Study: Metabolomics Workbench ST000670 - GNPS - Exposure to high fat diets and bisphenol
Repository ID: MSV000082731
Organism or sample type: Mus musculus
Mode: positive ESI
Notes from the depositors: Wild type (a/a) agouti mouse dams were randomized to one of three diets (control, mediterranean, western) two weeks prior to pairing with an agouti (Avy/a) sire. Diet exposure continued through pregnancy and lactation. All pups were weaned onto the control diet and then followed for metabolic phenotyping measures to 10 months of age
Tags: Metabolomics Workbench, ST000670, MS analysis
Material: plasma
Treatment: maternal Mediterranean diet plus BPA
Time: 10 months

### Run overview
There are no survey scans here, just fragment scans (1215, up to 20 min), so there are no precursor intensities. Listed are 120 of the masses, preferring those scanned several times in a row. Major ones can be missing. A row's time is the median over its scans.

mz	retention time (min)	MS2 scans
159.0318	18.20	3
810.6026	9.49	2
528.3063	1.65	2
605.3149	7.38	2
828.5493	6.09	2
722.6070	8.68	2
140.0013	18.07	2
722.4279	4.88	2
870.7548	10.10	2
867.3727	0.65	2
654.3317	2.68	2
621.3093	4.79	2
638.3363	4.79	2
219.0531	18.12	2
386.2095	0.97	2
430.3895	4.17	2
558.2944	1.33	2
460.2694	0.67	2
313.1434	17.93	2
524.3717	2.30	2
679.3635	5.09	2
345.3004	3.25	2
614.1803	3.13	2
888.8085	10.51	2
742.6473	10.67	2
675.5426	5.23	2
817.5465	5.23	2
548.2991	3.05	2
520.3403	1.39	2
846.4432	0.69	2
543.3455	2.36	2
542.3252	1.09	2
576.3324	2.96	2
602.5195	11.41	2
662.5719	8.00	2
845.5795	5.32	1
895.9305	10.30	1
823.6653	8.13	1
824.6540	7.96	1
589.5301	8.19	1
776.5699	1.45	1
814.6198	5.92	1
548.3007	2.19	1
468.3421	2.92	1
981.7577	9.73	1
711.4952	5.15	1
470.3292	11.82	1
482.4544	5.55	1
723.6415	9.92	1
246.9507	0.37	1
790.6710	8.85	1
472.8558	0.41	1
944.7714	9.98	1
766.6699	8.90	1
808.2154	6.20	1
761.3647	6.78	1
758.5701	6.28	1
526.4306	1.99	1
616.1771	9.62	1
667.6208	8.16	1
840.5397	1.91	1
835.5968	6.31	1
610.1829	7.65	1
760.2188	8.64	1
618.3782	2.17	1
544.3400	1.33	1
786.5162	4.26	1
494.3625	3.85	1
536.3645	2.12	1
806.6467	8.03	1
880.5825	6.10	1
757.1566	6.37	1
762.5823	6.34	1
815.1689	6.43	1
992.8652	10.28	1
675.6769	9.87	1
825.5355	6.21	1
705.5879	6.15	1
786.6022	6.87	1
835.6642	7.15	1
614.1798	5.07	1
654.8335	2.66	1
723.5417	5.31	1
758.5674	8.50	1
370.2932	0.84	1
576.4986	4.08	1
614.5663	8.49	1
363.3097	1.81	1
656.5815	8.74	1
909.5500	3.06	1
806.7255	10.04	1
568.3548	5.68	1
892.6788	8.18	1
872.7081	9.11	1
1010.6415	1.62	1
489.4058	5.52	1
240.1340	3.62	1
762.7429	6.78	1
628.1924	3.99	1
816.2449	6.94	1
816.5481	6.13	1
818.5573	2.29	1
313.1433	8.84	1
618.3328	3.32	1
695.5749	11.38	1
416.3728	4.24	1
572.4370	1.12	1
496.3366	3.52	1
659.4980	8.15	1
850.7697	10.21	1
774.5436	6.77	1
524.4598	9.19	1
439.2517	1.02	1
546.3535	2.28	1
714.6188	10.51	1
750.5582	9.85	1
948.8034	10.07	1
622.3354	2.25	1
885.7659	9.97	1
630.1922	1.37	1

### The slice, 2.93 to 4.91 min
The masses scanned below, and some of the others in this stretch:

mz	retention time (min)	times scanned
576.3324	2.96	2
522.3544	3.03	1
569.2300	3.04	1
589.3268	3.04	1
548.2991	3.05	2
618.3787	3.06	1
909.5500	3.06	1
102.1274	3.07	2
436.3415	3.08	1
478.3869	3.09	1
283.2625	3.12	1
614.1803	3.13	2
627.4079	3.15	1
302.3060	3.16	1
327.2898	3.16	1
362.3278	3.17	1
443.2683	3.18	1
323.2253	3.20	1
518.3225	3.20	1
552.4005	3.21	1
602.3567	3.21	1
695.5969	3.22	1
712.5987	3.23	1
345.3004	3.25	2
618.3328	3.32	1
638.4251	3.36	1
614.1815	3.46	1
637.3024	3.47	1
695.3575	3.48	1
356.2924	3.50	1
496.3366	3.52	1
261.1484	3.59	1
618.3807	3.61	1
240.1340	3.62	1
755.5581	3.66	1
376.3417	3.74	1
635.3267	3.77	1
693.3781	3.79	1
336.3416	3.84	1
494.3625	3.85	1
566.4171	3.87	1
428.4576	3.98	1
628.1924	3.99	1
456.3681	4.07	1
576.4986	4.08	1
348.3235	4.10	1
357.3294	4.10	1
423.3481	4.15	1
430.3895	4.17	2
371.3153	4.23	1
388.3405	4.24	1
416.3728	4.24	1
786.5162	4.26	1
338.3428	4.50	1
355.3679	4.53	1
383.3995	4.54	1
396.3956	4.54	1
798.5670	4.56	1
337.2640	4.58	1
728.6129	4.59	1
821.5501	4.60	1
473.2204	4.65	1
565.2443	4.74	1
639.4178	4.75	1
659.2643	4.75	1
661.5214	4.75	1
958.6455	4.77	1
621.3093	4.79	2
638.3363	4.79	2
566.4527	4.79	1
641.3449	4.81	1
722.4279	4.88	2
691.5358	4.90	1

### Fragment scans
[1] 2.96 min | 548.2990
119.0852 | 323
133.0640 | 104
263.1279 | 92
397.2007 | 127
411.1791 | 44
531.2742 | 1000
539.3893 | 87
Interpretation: C33H42NO6+; most likely C33H38O6 as [M+NH4]+. No structure assigned. Confidence 0.90.
Assigned peaks:
  531.2742: C33H39O6+ (NH3 lost)
  411.1791: C24H27O6+ (C9H15N lost)
  397.2007: C24H29O5+ (C9H13NO lost)
  263.1279: C15H19O4+
  133.0640: C9H9O+
  119.0852: C9H11+

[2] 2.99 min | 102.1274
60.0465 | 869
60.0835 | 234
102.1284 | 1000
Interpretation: Ion formula probably C6H16N+.

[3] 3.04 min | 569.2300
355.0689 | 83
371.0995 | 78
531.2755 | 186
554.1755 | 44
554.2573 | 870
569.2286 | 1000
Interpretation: Elutes with scan 1, and together they fit one molecule, C33H38O6, as [M+NH4]+ there and [M+K]+ here. That would make the ion C33H38KO6+.

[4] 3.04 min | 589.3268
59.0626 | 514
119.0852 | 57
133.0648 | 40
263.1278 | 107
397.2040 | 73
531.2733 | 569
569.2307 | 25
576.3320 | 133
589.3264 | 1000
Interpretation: Ion formula probably C35H45N2O6+. Another ion of the same compound would help confirm this. Confidence 0.62.
Assigned peaks:
  589.3264: precursor
  531.2733: C33H39O6+ (C2H6N2 lost)
  263.1278: C15H19O4+
  133.0648: C9H9O+
  119.0852: C9H11+

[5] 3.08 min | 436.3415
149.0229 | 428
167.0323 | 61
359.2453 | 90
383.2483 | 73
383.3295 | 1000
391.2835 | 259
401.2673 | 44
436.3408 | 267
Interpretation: Composition C26H46NO4+; not identified further. A better scan would help confirm this. Much of the strong signal is not assigned to this ion.

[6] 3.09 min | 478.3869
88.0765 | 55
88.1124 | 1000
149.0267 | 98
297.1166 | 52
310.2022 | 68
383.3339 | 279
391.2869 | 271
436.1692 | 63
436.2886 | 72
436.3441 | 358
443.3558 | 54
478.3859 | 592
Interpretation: Ion formula probably C29H52NO4+. A better scan would help confirm this. Confidence 0.78.
Assigned peaks:
  478.3859: precursor
  436.3441: C26H46NO4+ (C3H6 lost)
  391.2869: C24H39O4+ (C5H13N lost)
  383.3339: C27H43O+
  310.2022: C17H28NO4+ (C12H24 lost)
  88.1124: C5H14N+
  88.0765: C4H10NO+

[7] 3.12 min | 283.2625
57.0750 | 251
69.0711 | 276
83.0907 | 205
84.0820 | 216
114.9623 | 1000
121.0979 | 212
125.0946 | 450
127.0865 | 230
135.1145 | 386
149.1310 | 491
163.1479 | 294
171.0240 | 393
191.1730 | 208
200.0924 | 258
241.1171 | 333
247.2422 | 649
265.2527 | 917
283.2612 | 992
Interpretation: Losses from the precursor: H2O to 265.2527, 2 H2O to 247.2422. Fragments with one fitting formula: 69.0711 C5H9+. No confident formula. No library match.

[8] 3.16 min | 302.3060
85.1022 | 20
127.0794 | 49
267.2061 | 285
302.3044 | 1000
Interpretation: Ion formula probably C18H40NO2+.

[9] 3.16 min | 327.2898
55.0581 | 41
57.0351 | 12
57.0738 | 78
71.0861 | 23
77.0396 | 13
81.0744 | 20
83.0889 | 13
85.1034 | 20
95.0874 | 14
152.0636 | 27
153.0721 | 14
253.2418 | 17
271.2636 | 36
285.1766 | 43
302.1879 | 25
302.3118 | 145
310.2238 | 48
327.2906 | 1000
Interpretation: Ion formula probably C20H39O3+.

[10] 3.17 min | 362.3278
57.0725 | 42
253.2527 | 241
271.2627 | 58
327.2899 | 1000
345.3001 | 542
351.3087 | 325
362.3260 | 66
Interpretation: Likely the lipid MG 17:0 (C20H40O4, [M+NH4]+). Confidence 0.82.
Assigned peaks:
  362.3260: precursor
  345.3001: C20H41O4+ (NH3 lost)
  327.2899: C20H39O3+ (H2O + NH3 lost)
  271.2627: C17H35O2+ (C3H9NO2 lost)
  253.2527: C17H33O+

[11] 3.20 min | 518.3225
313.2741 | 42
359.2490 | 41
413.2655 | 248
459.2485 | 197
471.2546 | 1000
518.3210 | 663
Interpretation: Composition C24H50NNaO7P+; not identified further. A better scan would help confirm this.

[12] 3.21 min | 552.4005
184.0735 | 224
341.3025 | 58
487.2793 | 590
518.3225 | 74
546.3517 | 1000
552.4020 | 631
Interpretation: Composition C28H59NO7P+; not identified further. A better scan would help confirm this. Much of the strong signal is not assigned to this ion.

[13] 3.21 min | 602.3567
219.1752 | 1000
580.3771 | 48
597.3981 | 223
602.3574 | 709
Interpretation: Likely Cn1c(=O)n(Cc2cc(C(C)(C)C)c(O)c(C(C)(C)C)c2)c(=O)n(Cc2cc(C(C)(C)C)c(O)c(C(C)(C)C)c2)c1=O (C34H49N3O5, [M+Na]+). Confidence 0.77. Likely class: Benzene and substituted derivatives.
Ranked candidates for C34H49N3O5 [M+Na]+:
  77% Cn1c(=O)n(Cc2cc(C(C)(C)C)c(O)c(C(C)(C)C)c2)c(=O)n(Cc2cc(C(C)(C)C)c(O)c(C(C)(C)C)c2)c1=O
  23% not listed
Assigned peaks:
  602.3574: precursor
  219.1752: C15H23O+ from *Cc1cc(C(C)(C)C)c(O)c(C(C)(C)C)c1

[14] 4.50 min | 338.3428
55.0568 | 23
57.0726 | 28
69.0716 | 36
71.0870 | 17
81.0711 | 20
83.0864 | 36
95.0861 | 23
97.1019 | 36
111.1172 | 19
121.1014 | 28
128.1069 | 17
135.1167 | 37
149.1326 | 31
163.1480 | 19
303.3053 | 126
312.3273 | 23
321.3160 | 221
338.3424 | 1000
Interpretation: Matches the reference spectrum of FA 22:1 amide: C22H43NO, ion [M+H]+. Class: fatty acid amide.
Assigned peaks:
  338.3424: precursor
  321.3160: C22H41O+ (NH3 lost)
  303.3053: C22H39+ (H2O + NH3 lost)
  163.1480: C12H19+
  149.1326: C11H17+
  135.1167: C10H15+
  128.1069: C7H14NO+
  121.1014: C9H13+
  111.1172: C8H15+
  97.1019: C7H13+
  95.0861: C7H11+
  83.0864: C6H11+
  81.0711: C6H9+

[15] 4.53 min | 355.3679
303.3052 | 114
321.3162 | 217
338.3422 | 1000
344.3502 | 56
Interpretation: Appears at about the same time as scan 14, and together they fit one molecule, C22H43NO, as [M+H]+ there and [M+NH4]+ here. That would make the ion C22H47N2O+.
Assigned peaks:
  338.3422: C22H44NO+ (NH3 lost)

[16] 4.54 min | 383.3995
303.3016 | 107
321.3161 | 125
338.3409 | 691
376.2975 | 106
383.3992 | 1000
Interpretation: Ion formula probably C24H51N2O+. Confidence 0.83.
Assigned peaks:
  383.3992: precursor
  338.3409: C22H44NO+ (C2H7N lost)

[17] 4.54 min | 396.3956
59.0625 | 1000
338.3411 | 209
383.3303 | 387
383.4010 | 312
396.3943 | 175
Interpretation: Ion formula probably C24H50N3O+. Another ion of the same compound would help confirm this. Much of the strong signal is not assigned to this ion.

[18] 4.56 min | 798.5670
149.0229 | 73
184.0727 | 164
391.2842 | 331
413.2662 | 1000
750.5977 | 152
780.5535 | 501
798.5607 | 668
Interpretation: A weak lead: PC 36:4;O, C44H80NO9P, [M+H]+. A better scan would help confirm this. Confidence 0.65.
Assigned peaks:
  798.5607: precursor
  780.5535: C44H79NO8P+ (H2O lost)
  391.2842: C24H39O4+
  184.0727: C5H15NO4P+
  149.0229: C8H5O3+

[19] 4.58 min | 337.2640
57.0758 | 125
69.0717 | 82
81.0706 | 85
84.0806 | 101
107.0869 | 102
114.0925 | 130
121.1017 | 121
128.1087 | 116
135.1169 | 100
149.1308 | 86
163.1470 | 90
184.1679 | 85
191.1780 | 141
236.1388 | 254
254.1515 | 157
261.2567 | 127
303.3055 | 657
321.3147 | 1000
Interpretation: Fragments with one fitting formula: 135.1169 C10H15+, 121.1017 C9H13+, 114.0925 C6H12NO+, 84.0806 C5H10N+, 81.0706 C6H9+. No confident formula. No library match.

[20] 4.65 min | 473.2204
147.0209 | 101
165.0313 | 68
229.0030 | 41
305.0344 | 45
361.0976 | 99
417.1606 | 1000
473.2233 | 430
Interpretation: Losses from the precursor: C4H8 to 417.1606. Formula candidates: C23H39O6P2+, score 0.12. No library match.

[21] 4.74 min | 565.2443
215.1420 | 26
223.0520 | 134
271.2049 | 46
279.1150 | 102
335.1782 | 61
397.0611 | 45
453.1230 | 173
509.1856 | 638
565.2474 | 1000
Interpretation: Ion formula probably C29H43O7P2+. Confidence 0.58.
Assigned peaks:
  565.2474: precursor
  509.1856: C25H35O7P2+ (C4H8 lost)
  453.1230: C21H27O7P2+ (C8H16 lost)
  397.0611: C17H19O7P2+ (C12H24 lost)
  279.1150: C15H20O3P+
  271.2049: C19H27O+
  223.0520: C11H12O3P+
  215.1420: C15H19O+

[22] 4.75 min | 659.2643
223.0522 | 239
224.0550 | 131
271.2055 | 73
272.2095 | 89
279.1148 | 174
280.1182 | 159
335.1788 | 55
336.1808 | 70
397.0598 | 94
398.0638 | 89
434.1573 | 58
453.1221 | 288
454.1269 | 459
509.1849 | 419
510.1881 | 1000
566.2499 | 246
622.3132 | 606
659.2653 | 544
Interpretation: Ion formula probably C33H50KO7P2+. Confidence 0.68.
Assigned peaks:
  659.2653: precursor
  566.2499: C31H45KO3P2+•
  510.1881: C27H37KO3P2+•
  271.2055: C19H27O+

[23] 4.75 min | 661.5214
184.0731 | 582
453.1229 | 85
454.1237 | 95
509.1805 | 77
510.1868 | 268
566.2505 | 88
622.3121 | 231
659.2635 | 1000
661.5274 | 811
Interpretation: Composition C36H74N2O6P+; not identified further.

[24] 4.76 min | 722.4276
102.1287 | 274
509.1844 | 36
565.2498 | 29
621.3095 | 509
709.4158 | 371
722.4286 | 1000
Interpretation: Fragments with one fitting formula: 102.1287 C6H16N+. Formula candidates: C42H60NO9+, score 0.20. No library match.

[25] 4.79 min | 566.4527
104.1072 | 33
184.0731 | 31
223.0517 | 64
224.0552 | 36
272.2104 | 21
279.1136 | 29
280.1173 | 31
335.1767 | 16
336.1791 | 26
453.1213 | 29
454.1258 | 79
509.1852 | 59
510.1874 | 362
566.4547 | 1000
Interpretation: Ion formula probably C30H65NO6P+.

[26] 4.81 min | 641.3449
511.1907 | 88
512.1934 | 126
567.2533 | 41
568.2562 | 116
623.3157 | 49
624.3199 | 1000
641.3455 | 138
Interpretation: Losses from the precursor: NH3 to 624.3199. Formula candidates: C26H54N2NaO14+, score 0.08. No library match.

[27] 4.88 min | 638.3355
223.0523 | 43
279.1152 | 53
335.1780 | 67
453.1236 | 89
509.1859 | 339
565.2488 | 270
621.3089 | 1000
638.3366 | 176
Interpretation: Ion formula probably C33H54NO7P2+. Confidence 0.59.
Ranked candidates for C33H50O7P2 [M+NH4]+:
  39% CC(C)(C)c1ccc(OP2OCC3(CO2)COP(=O)(Oc2ccc(C(C)(C)C)cc2C(C)(C)C)OC3)c(C(C)(C)C)c1
  61% not listed
Assigned peaks:
  638.3366: precursor
  621.3089: C33H51O7P2+ (NH3 lost)
  565.2488: C29H43O7P2+ (C4H11N lost)
  509.1859: C25H35O7P2+ (C8H19N lost)
  453.1236: C21H27O7P2+ (C12H27N lost)
  223.0523: C11H12O3P+

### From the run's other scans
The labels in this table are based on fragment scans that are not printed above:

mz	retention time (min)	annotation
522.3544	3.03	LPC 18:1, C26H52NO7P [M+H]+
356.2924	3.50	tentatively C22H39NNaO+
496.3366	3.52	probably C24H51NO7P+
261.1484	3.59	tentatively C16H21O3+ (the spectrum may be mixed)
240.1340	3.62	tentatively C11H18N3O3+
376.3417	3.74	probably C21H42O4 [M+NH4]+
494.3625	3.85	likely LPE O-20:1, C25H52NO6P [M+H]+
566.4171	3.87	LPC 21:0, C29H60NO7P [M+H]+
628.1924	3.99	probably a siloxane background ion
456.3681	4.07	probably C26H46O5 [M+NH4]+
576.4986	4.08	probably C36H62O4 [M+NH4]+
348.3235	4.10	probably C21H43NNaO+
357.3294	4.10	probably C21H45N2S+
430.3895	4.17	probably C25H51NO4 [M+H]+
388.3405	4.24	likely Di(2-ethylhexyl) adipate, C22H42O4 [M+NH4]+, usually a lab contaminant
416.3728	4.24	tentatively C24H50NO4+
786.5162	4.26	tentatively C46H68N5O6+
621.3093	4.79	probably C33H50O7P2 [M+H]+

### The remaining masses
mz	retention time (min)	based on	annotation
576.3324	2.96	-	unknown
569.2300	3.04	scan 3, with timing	probably [M+K]+ of the molecule that gives 548.2991 (C33H38O6)
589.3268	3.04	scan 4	tentatively C35H45N2O6+
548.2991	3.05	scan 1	probably C33H38O6 [M+NH4]+
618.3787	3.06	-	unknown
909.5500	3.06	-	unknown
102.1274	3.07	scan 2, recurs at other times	tentatively C6H16N+ (perhaps background, or a peak's tail)
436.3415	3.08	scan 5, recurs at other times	probably C26H46NO4+ (the spectrum may be mixed) (perhaps background, or a peak's tail)
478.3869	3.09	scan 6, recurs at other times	tentatively C29H52NO4+ (perhaps background, or a peak's tail)
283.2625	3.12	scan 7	unknown
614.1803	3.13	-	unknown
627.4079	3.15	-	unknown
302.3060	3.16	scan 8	tentatively C18H40NO2+
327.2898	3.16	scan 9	tentatively C20H39O3+
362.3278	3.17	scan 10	likely MG 17:0, C20H40O4 [M+NH4]+
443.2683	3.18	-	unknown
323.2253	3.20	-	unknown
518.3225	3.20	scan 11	probably C24H50NNaO7P+
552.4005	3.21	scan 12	probably C28H59NO7P+ (the spectrum may be mixed)
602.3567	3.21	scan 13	likely Cn1c(=O)n(Cc2cc(C(C)(C)C)c(O)c(C(C)(C)C)c2)c(=O)n(Cc2cc(C(C)(C)C)c(O)c(C(C)(C)C)c2)c1=O, C34H49N3O5 [M+Na]+, usually a lab contaminant
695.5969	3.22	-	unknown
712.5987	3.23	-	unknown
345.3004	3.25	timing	probably [M+H]+ of the molecule that gives 362.3278 (likely MG 17:0)
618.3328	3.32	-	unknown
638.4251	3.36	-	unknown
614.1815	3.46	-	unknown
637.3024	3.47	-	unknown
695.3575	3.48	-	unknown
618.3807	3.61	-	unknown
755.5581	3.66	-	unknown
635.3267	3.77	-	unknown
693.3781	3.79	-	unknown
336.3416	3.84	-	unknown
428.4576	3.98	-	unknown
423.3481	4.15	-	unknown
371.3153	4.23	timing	probably [M+H]+ of the molecule that gives 388.3405 (likely Di(2-ethylhexyl) adipate), usually a lab contaminant
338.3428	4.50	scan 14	putatively FA 22:1 amide, C22H43NO [M+H]+, usually a lab contaminant
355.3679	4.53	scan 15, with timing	probably [M+NH4]+ of the molecule that gives 338.3428 (putatively FA 22:1 amide), usually a lab contaminant
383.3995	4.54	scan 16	tentatively C24H51N2O+
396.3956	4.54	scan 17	tentatively C24H50N3O+ (the spectrum may be mixed)
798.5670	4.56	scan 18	tentatively PC 36:4;O, C44H80NO9P [M+H]+
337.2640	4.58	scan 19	unknown
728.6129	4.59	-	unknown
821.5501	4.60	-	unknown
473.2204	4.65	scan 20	unknown
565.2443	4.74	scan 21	tentatively C29H43O7P2+
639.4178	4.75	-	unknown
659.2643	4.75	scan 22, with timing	probably [M+K]+ of the molecule that gives 621.3093 (C33H50O7P2)
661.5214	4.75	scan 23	probably C36H74N2O6P+
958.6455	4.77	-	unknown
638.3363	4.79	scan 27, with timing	probably [M+NH4]+ of the molecule that gives 621.3093 (C33H50O7P2)
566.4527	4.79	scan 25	tentatively C30H65NO6P+
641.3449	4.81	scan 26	unknown
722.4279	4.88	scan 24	unknown
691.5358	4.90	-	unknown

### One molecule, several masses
- At 3.05 min, 2 masses probably come from one molecule, C33H38O6: 548.2991 [M+NH4]+ and 569.2300 [M+K]+.
- At 3.17 min, 2 masses probably come from one molecule, likely MG 17:0 (C20H40O4): 362.3278 [M+NH4]+ and 345.3004 [M+H]+.
- At 4.24 min, 2 masses probably come from one molecule, likely Di(2-ethylhexyl) adipate (C22H42O4), usually a lab contaminant: 388.3405 [M+NH4]+ and 371.3153 [M+H]+.
- At 4.50 min, 2 masses probably come from one molecule, putatively FA 22:1 amide (C22H43NO), usually a lab contaminant: 338.3428 [M+H]+ and 355.3679 [M+NH4]+.
- At 4.79 min, 3 masses probably come from one molecule, C33H50O7P2: 621.3093 [M+H]+, 638.3363 [M+NH4]+ and 659.2643 [M+K]+.